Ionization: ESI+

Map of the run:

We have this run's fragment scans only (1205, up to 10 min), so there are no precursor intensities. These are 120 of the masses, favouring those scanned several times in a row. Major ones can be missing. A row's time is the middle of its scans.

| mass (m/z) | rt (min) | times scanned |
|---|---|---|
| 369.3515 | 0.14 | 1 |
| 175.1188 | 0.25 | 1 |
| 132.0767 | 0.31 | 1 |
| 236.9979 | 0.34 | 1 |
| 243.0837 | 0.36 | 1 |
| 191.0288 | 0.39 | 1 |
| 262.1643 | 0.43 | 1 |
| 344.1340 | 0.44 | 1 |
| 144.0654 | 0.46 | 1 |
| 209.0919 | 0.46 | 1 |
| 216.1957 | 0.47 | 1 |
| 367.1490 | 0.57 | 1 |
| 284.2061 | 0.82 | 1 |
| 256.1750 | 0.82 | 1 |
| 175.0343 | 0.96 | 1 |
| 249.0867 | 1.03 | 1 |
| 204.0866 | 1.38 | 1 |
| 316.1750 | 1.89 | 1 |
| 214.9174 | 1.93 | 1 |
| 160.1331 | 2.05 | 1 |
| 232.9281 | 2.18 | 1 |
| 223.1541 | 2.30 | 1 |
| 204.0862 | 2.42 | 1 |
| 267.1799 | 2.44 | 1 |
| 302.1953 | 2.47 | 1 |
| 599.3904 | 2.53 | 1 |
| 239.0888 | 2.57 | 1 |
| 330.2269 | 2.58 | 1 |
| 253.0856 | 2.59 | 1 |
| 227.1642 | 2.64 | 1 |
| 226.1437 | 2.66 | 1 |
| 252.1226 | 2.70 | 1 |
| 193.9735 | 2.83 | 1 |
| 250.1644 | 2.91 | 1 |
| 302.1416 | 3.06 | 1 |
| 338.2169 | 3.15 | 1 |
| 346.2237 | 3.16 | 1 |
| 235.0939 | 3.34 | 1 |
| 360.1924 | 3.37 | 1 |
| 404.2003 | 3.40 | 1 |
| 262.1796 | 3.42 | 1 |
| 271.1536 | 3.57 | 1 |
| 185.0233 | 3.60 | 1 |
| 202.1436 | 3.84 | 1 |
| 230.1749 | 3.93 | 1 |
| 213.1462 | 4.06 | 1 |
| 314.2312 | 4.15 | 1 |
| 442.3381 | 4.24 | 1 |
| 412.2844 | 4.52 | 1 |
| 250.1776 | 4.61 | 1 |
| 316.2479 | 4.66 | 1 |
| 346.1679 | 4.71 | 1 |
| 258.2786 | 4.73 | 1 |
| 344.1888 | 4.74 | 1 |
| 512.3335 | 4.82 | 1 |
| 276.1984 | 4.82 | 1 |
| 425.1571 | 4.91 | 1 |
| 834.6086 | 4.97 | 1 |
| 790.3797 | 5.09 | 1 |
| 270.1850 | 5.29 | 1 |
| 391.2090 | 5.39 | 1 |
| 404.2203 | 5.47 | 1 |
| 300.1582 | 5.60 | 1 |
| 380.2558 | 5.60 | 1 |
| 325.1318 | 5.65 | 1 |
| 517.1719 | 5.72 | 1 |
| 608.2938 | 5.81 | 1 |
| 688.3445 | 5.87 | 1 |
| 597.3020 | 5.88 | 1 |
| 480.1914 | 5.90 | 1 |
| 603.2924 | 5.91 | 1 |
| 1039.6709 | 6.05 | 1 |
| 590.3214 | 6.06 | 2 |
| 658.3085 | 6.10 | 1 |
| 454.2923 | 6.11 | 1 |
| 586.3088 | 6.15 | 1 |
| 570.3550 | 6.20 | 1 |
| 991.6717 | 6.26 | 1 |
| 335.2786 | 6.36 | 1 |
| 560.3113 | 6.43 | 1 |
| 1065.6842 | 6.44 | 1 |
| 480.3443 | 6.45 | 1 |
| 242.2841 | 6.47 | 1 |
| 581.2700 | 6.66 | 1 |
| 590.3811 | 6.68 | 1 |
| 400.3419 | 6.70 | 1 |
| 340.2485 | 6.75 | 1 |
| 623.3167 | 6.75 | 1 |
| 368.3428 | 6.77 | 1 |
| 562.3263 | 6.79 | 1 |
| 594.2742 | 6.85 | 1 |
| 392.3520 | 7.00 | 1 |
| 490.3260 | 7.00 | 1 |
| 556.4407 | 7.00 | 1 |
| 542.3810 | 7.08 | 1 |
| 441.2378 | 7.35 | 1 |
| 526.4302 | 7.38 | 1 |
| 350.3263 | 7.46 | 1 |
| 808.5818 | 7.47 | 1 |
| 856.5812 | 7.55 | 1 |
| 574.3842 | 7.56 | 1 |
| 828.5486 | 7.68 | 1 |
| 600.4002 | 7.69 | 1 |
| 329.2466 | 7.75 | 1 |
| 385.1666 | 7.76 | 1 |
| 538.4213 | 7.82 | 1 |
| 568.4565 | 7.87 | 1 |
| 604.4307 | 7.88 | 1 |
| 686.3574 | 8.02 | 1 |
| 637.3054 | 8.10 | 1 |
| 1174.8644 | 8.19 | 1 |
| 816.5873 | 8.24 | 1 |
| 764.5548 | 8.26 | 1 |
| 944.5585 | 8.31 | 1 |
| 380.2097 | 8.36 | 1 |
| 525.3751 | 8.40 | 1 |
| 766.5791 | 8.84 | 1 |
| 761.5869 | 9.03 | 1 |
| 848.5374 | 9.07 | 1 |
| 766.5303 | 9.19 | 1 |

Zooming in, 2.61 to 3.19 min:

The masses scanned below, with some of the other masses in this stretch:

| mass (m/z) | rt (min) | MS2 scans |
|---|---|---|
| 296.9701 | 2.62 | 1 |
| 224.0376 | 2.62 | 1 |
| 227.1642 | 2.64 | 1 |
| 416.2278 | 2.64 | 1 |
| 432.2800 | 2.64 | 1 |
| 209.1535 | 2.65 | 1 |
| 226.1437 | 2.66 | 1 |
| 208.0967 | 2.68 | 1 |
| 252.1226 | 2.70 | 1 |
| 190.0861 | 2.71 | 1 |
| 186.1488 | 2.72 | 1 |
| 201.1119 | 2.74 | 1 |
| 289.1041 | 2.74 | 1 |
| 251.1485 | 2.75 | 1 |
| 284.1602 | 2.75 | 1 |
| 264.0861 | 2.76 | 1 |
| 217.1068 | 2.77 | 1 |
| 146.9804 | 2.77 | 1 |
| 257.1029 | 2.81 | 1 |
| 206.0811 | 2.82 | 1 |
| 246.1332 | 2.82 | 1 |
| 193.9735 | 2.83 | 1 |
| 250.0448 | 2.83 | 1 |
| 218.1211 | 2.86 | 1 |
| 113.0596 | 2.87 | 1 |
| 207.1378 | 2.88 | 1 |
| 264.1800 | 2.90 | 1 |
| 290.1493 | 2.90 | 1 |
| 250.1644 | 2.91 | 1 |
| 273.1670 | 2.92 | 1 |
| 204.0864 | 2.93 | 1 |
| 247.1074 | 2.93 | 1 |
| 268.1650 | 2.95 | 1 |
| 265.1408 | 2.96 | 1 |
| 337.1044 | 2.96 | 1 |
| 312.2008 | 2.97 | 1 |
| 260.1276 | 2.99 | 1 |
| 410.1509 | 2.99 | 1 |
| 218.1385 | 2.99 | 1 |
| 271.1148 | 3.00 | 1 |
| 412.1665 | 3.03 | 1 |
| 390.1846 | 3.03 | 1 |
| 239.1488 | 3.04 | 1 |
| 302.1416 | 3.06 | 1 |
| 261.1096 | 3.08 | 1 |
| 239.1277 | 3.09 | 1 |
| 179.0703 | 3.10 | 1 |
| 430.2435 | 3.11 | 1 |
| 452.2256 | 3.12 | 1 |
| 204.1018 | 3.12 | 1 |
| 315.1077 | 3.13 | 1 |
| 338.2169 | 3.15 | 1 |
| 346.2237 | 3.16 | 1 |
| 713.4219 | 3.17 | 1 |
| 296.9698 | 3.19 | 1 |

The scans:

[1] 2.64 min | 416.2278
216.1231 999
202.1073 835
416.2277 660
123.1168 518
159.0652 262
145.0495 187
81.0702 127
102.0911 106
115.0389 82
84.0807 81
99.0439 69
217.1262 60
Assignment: Likely formula C20H33NO8 ([M+H]+, ion C20H34NO8+).
Annotated peaks:
416.2277 = C20H34NO8+ precursor
216.1231 = C10H18NO4+
202.1073 = C9H16NO4+
159.0652 = C7H11O4+
145.0495 = C6H9O4+
123.1168 = C9H15+
115.0389 = C5H7O3+
102.0911 = C5H12NO+
99.0439 = C5H7O2+
84.0807 = C5H10N+
81.0702 = C6H9+

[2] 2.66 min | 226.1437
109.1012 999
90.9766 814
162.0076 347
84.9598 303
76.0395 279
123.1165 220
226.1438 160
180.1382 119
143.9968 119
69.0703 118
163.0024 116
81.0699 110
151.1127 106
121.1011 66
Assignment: The ion is C12H20NO3+. Likely class: Carboxylic acids and derivatives.
Annotated peaks:
226.1438 = C12H20NO3+ precursor
180.1382 = C11H18NO+ loss of CH2O2
151.1127 = C10H15O+ loss of C2H5NO2
123.1165 = C9H15+
121.1011 = C9H13+
109.1012 = C8H13+
81.0699 = C6H9+
76.0395 = C2H6NO2+
69.0703 = C5H9+

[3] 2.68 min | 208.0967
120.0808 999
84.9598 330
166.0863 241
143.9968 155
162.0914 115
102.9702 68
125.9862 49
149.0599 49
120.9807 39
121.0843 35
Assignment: [M+H]+ of C11H13NO3: N-acetylphenylalanine, CC(=O)NC(Cc1ccccc1)C(=O)O. Likely class: Carboxylic acids and derivatives.
Candidates for C11H13NO3 [M+H]+, with the chance of each:
93% N-acetylphenylalanine, CC(=O)NC(Cc1ccccc1)C(=O)O
7% other
Annotated peaks:
166.0863 = C9H12NO2+ loss of C2H2O
162.0914 = C10H12NO+ loss of CH2O2
149.0599 = C9H9O2+ (*C(Cc1ccccc1)C(=O)O)
120.0808 = C8H10N+ phenylalanine immonium

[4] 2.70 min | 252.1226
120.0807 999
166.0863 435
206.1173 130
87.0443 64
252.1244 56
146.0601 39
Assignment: Likely formula C13H17NO4 ([M+H]+, ion C13H18NO4+). Likely class: Carboxylic acids and derivatives.
Annotated peaks:
252.1244 = C13H18NO4+ precursor
206.1173 = C12H16NO2+ loss of CH2O2
166.0863 = C9H12NO2+ loss of C4H6O2
120.0807 = C8H10N+
87.0443 = C4H7O2+

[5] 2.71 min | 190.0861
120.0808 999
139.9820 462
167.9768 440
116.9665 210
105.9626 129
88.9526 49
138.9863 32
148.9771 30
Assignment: Tentatively N-acetylphenylalanine, CC(=O)NC(Cc1ccccc1)C(=O)O (C11H13NO3, [M+H-H2O]+). Much of the strong signal is not assigned to this ion.

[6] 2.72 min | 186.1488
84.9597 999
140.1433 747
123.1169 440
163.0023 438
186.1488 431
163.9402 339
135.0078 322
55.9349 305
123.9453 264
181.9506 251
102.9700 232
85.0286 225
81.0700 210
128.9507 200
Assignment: Likely formula C10H19NO2 ([M+H]+, ion C10H20NO2+). Much of the strong signal is not assigned to this ion.

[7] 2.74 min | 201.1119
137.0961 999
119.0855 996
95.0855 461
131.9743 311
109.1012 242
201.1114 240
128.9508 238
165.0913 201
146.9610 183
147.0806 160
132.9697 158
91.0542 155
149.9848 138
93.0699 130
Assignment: Likely formula C10H16O4 ([M+H]+, ion C10H17O4+).
Annotated peaks:
201.1114 = C10H17O4+ precursor
165.0913 = C10H13O2+ loss of 2 H2O
147.0806 = C10H11O+ loss of 3 H2O
137.0961 = C9H13O+ loss of CH2O2 + H2O
119.0855 = C9H11+
109.1012 = C8H13+ loss of C2H4O4
95.0855 = C7H11+
93.0699 = C7H9+
91.0542 = C7H7+

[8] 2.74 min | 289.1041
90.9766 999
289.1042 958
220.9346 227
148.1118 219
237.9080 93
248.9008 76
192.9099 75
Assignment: Best ion formula, uncertain: C11H22KO6+. Another ion of the same compound would help confirm this. Much of the strong signal is not assigned to this ion.

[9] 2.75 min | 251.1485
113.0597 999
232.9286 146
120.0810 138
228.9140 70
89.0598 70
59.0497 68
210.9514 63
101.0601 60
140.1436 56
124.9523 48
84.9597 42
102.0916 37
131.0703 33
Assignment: Tentative formulas, best first: C11H23O6+, score 0.58. If right, neutral C11H22O6, [M+H]+. Assuming C11H23O6+: fragments: 113.0597 C6H9O2+, 101.0601 C5H9O2+, 89.0598 C4H9O2+, 59.0497 C3H7O+.

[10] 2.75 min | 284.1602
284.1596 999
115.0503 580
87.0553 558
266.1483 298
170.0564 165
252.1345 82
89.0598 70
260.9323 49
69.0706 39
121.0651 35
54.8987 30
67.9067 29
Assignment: Best ion formula, uncertain: C13H22N3O4+.
Annotated peaks:
284.1596 = C13H22N3O4+ precursor
252.1345 = C12H18N3O3+ loss of CH4O
170.0564 = C6H8N3O3+
121.0651 = C8H9O+
115.0503 = C4H7N2O2+
87.0553 = C3H7N2O+
69.0706 = C5H9+

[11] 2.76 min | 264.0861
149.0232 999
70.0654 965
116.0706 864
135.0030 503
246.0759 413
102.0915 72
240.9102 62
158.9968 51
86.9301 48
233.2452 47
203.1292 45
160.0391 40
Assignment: Likely formula C13H13NO5 ([M+H]+, ion C13H14NO5+).
Candidates for C13H13NO5 [M+H]+, with the chance of each:
22% O=C(O)c1ccccc1C(=O)N1CCCC1C(=O)O (in silico)
78% other
Annotated peaks:
246.0759 = C13H12NO4+ loss of H2O
160.0391 = C9H6NO2+
149.0232 = C8H5O3+
116.0706 = C5H10NO2+
70.0654 = C4H8N+

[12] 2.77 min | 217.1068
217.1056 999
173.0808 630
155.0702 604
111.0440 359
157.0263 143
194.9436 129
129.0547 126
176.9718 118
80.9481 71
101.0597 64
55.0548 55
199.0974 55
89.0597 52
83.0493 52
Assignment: Likely formula C10H16O5 ([M+H]+, ion C10H17O5+).
Annotated peaks:
217.1056 = C10H17O5+ precursor
199.0974 = C10H15O4+ loss of H2O
173.0808 = C8H13O4+ loss of C2H4O
155.0702 = C8H11O3+ loss of C2H6O2
129.0547 = C6H9O3+ loss of C4H8O2
111.0440 = C6H7O2+
101.0597 = C5H9O2+
89.0597 = C4H9O2+
83.0493 = C5H7O+
55.0548 = C4H7+

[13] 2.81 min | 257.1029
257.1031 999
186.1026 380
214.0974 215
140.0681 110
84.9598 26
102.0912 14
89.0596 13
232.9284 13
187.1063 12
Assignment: Likely Lumiflavin, Cc1cc2nc3c(O)nc(=O)nc-3n(C)c2cc1C (C13H12N4O2, [M+H]+). Likely class: Pteridines and derivatives.
Candidates for C13H12N4O2 [M+H]+, with the chance of each:
81% Lumiflavin, Cc1cc2nc3c(O)nc(=O)nc-3n(C)c2cc1C
19% other
Annotated peaks:
257.1031 = C13H13N4O2+ precursor
214.0974 = C12H12N3O+ loss of HNCO
186.1026 = C11H12N3+ loss of C2HNO2

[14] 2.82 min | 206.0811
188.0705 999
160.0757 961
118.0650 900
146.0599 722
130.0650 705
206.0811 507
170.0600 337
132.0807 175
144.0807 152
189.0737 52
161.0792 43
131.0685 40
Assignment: Indolelactic acid, C11H11NO3, [M+H]+, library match (level 2). SMILES O=C(O)C(O)Cc1c[nH]c2ccccc12.
Annotated peaks:
206.0811 = C11H12NO3+ precursor
188.0705 = C11H10NO2+ loss of H2O
170.0600 = C11H8NO+ loss of 2 H2O
160.0757 = C10H10NO+ loss of CH2O2
146.0599 = C9H8NO+ loss of C2H4O2
144.0807 = C10H10N+ loss of CH2O3
132.0807 = C9H10N+ (*Cc1c[nH]c2ccccc12)
130.0650 = C9H8N+ indolylmethyl (quinolinium)
118.0650 = C8H8N+ (*c1c[nH]c2ccccc12)

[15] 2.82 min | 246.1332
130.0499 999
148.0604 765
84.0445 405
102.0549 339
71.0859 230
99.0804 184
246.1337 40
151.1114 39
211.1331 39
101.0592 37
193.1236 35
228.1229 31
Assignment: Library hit: Glu-C6:0; C11H19NO5; [M+H]+; CCCCCC(=O)NC(CCC(=O)O)C(=O)O.
Annotated peaks:
246.1337 = C11H20NO5+ precursor
148.0604 = C5H10NO4+ (*NC(CCC(=O)O)C(=O)O)
130.0499 = C5H8NO3+
102.0549 = C4H8NO2+
99.0804 = C6H11O+ (*C(=O)CCCCC)
84.0445 = C4H6NO+

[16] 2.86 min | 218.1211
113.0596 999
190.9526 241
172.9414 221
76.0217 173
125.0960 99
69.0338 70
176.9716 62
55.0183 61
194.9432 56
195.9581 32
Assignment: By mass alone: 125.0960 C8H13O+, 113.0596 C6H9O2+, 69.0338 C4H5O+, 55.0183 C3H3O+. Tentative formulas, best first: C10H20NO2S+, score 0.46.

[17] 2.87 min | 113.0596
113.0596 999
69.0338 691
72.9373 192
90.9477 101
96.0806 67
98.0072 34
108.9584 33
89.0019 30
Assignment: The ion is C6H9O2+.
Candidates for C6H10O3 [M+H-H2O]+, with the chance of each:
46% (Hydroxyethyl)methacrylate, C=C(C)C(=O)OCCO
54% other
Annotated peaks:
113.0596 = C6H9O2+ precursor
69.0338 = C4H5O+ loss of C2H4O

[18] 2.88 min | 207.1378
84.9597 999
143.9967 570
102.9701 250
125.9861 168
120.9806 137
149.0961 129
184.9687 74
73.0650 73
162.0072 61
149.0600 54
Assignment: Best ion formula, uncertain: C13H19O2+. The call may need more than this one scan. Much of the strong signal is not assigned to this ion.

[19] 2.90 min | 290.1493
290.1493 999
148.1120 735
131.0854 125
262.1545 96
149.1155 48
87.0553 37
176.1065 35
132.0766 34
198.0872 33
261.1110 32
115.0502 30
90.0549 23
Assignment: Precursor loses CO to 262.1545. Tentative formulas, best first: C15H20N3O3+, score 0.85. Assuming C15H20N3O3+: assigned ions: 262.1545 C14H20N3O2+, 198.0872 C8H12N3O3+, 176.1065 C11H14NO+, 148.1120 C10H14N+, 132.0766 C4H10N3O2+, 131.0854 C10H11+, 115.0502 C4H7N2O2+, 87.0553 C3H7N2O+.

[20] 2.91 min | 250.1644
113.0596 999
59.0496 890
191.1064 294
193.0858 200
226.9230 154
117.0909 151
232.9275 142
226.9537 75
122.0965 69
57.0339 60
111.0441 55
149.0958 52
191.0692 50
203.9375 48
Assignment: Likely formula C11H20O5 ([M+NH4]+, ion C11H24NO5+).
Annotated peaks:
149.0958 = C10H13O+
117.0909 = C6H13O2+
113.0596 = C6H9O2+
111.0441 = C6H7O2+
59.0496 = C3H7O+
57.0339 = C3H5O+

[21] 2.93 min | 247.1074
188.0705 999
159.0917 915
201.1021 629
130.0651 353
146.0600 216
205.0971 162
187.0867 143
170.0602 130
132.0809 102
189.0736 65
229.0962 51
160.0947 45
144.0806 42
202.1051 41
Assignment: Neutral formula C13H14N2O3 ([M+H]+); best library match N-Acetyltryptophan, SMILES CC(=O)NC(Cc1c[nH]c2ccccc12)C(=O)O.
Annotated peaks:
229.0962 = C13H13N2O2+ loss of H2O
205.0971 = C11H13N2O2+ loss of C2H2O
201.1021 = C12H13N2O+ loss of CH2O2
188.0705 = C11H10NO2+ (*C(Cc1c[nH]c2ccccc12)C(=O)O)
187.0867 = C11H11N2O+ loss of C2H4O2
170.0602 = C11H8NO+ loss of C2H7NO2
159.0917 = C10H11N2+ tryptophan immonium
146.0600 = C9H8NO+
144.0806 = C10H10N+
132.0809 = C9H10N+ (*Cc1c[nH]c2ccccc12)
130.0651 = C9H8N+ indolylmethyl (quinolinium)

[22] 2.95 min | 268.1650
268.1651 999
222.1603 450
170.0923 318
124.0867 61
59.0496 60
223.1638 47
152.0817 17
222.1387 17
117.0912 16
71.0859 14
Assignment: Likely formula C13H21N3O3 ([M+H]+, ion C13H22N3O3+). Likely class: Carboxylic acids and derivatives.
Candidates for C13H21N3O3 [M+H]+, with the chance of each:
14% CCCCCC(=O)NC(Cc1cncn1C)C(=O)O (in silico)
86% other
Annotated peaks:
268.1651 = C13H22N3O3+ precursor
222.1603 = C12H20N3O+ loss of CH2O2
170.0923 = C7H12N3O2+ loss of C6H10O
124.0867 = C6H10N3+
59.0496 = C3H7O+

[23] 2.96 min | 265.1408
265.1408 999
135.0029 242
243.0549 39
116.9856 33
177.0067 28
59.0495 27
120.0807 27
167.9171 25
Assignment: By mass alone: 120.0807 C8H10N+, 59.0495 C3H7O+.

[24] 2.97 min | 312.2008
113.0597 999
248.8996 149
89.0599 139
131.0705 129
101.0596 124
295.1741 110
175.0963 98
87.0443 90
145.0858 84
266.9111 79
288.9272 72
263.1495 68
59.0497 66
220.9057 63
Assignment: Precursor loses NH3 to 295.1741. By mass alone: 113.0597 C6H9O2+, 101.0596 C5H9O2+, 89.0599 C4H9O2+, 87.0443 C4H7O2+, 59.0497 C3H7O+. Tentative formulas, best first: C13H30NO7+, score 0.42.

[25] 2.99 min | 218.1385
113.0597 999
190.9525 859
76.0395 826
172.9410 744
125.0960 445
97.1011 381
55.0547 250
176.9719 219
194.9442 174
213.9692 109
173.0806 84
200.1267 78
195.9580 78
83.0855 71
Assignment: The ion is C10H20NO4+. Likely class: Carboxylic acids and derivatives.
Annotated peaks:
173.0806 = C8H13O4+ loss of C2H7N
125.0960 = C8H13O+ loss of C2H7NO3
113.0597 = C6H9O2+
97.1011 = C7H13+
83.0855 = C6H11+
76.0395 = C2H6NO2+
55.0547 = C4H7+

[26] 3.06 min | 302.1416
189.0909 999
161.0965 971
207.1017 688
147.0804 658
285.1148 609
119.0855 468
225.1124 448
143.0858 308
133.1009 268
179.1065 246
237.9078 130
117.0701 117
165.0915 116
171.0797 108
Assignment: The ion is C14H24NO4S+.
Annotated peaks:
285.1148 = C14H21O4S+ loss of NH3
225.1124 = C12H17O4+ loss of C2H7NS
207.1017 = C12H15O3+
189.0909 = C12H13O2+
179.1065 = C11H15O2+
171.0797 = C12H11O+
165.0915 = C10H13O2+
161.0965 = C11H13O+
147.0804 = C10H11O+
143.0858 = C11H11+
133.1009 = C10H13+
119.0855 = C9H11+
117.0701 = C9H9+

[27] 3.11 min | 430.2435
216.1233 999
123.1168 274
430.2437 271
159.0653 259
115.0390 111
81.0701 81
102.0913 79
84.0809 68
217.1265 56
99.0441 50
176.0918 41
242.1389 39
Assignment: The ion is C21H36NO8+. Likely class: Carboxylic acids and derivatives.
Annotated peaks:
430.2437 = C21H36NO8+ precursor
216.1233 = C10H18NO4+
176.0918 = C7H14NO4+
159.0653 = C7H11O4+
123.1168 = C9H15+
115.0390 = C5H7O3+
102.0913 = C5H12NO+
99.0441 = C5H7O2+
84.0809 = C5H10N+
81.0701 = C6H9+

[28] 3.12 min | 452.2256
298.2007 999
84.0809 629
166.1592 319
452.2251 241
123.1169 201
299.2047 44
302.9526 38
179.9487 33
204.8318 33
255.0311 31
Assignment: Tentatively COC(=O)CCC(=O)OCCN1C(C)(C)CC(OC(=O)CCC(=O)OC)CC1(C)C (C21H35NO8, [M+Na]+).
Candidates for C21H35NO8 [M+Na]+, with the chance of each:
52% COC(=O)CCC(=O)OCCN1C(C)(C)CC(OC(=O)CCC(=O)OC)CC1(C)C
48% other
Annotated peaks:
452.2251 = C21H35NNaO8+ precursor
298.2007 = C16H28NO4+
166.1592 = C11H20N+
123.1169 = C9H15+
84.0809 = C5H10N+

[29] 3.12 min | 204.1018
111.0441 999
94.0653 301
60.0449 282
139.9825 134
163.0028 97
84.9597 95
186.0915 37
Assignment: The ion is C12H14NO2+.
Annotated peaks:
111.0441 = C6H7O2+ loss of C6H7N
94.0653 = C6H8N+
60.0449 = C2H6NO+

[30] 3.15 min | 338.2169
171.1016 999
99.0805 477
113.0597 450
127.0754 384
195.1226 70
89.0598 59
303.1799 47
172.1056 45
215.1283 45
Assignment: Likely formula C15H28O7 ([M+NH4]+, ion C15H32NO7+). Likely class: Fatty Acyls.
Candidates for C15H28O7 [M+NH4]+, with the chance of each:
14% CC(=O)CCCCC(=O)OCCOCCOCCOCCO (in silico)
10% CC(=O)CCC(C)C(=O)OCCOCCOCCOCCO (in silico)
76% other
Annotated peaks:
303.1799 = C15H27O6+ loss of H2O + NH3
195.1226 = C8H19O5+
171.1016 = C9H15O3+
127.0754 = C7H11O2+
113.0597 = C6H9O2+
99.0805 = C6H11O+
89.0598 = C4H9O2+

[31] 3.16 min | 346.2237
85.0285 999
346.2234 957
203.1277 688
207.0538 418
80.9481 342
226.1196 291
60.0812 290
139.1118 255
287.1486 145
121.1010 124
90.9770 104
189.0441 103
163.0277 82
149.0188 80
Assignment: CAR 10:1;O2, C17H31NO6, [M+H]+; acylcarnitine by its class-specific fragments.
Annotated peaks:
346.2234 = C17H32NO6+ precursor
287.1486 = C14H23O6+ loss of C3H9N
226.1196 = C12H18O4+•
203.1277 = C10H19O4+
139.1118 = C9H15O+
121.1010 = C9H13+
85.0285 = C4H5O2+
60.0812 = C3H10N+

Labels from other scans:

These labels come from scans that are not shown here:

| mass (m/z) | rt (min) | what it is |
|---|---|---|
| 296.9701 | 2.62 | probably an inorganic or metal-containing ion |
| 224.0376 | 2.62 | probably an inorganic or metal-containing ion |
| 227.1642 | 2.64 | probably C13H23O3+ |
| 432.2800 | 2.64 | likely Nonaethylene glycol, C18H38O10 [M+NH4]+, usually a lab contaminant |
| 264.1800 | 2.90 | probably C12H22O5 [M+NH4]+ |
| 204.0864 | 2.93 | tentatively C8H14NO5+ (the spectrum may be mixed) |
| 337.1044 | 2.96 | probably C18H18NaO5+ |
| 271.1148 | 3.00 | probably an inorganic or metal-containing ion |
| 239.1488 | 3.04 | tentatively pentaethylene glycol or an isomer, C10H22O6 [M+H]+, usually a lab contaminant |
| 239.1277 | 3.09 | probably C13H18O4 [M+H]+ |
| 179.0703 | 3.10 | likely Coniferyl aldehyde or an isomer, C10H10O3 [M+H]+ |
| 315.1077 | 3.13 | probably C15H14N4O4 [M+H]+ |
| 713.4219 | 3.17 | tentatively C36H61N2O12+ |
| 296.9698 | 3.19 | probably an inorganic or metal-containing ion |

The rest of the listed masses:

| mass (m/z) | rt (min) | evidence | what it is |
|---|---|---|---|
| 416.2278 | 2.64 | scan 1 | probably C20H33NO8 [M+H]+ |
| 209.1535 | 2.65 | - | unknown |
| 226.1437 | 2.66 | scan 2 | C12H20NO3+ |
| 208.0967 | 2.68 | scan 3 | N-acetylphenylalanine, C11H13NO3 [M+H]+ |
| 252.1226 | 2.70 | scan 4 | probably C13H17NO4 [M+H]+ |
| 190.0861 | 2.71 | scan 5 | tentatively N-acetylphenylalanine, C11H13NO3 [M+H-H2O]+ (the spectrum may be mixed) |
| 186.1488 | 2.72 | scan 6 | probably C10H19NO2 [M+H]+ (the spectrum may be mixed) |
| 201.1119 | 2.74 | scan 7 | probably C10H16O4 [M+H]+ |
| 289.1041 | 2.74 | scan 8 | tentatively C11H22KO6+ (the spectrum may be mixed) |
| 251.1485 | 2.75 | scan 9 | unknown |
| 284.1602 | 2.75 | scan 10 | tentatively C13H22N3O4+ |
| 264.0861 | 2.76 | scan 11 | probably C13H13NO5 [M+H]+ |
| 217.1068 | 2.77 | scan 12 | probably C10H16O5 [M+H]+ |
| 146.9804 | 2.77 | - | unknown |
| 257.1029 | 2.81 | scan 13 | likely Lumiflavin, C13H12N4O2 [M+H]+ |
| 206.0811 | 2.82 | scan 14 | putatively Indolelactic acid, C11H11NO3 [M+H]+ |
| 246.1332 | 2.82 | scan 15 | putatively Glu-C6:0, C11H19NO5 [M+H]+ |
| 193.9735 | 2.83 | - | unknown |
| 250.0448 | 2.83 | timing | probably [M+2Na-H]+ of the molecule that gives 206.0811 (putatively Indolelactic acid) |
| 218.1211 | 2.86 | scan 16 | unknown |
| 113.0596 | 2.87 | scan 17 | C6H9O2+ |
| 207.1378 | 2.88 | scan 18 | tentatively C13H19O2+ (the spectrum may be mixed) |
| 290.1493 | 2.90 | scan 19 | unknown |
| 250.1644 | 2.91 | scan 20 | probably C11H20O5 [M+NH4]+ |
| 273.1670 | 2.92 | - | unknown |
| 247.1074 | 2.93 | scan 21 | putatively N-Acetyltryptophan, C13H14N2O3 [M+H]+ |
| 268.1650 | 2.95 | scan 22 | probably C13H21N3O3 [M+H]+ |
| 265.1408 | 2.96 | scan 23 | unknown |
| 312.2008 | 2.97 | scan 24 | unknown |
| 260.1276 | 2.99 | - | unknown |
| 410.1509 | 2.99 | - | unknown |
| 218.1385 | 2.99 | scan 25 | C10H20NO4+ |
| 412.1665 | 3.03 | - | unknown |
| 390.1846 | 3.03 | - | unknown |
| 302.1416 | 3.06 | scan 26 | C14H24NO4S+ |
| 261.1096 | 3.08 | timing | probably [M+Na]+ of the molecule that gives 239.1277 (C13H18O4) |
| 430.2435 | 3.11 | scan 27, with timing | probably [M+H]+ of the molecule that gives 452.2256 (C21H35NO8), usually a lab contaminant |
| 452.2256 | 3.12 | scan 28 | tentatively COC(=O)CCC(=O)OCCN1C(C)(C)CC(OC(=O)CCC(=O)OC)CC1(C)C, C21H35NO8 [M+Na]+, usually a lab contaminant |
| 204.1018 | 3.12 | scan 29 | C12H14NO2+ |
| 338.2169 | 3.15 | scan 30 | probably C15H28O7 [M+NH4]+ |
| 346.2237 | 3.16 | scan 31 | CAR 10:1;O2, C17H31NO6 [M+H]+ |

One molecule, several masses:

- At 2.82 min, 2 masses probably come from one molecule, putatively Indolelactic acid (C11H11NO3): 206.0811 [M+H]+ and 250.0448 [M+2Na-H]+.
- At 3.09 min, 2 masses probably come from one molecule, C13H18O4: 239.1277 [M+H]+ and 261.1096 [M+Na]+.
- At 3.12 min, 2 masses probably come from one molecule, tentatively COC(=O)CCC(=O)OCCN1C(C)(C)CC(OC(=O)CCC(=O)OC)CC1(C)C (C21H35NO8), usually a lab contaminant: 452.2256 [M+Na]+ and 430.2435 [M+H]+.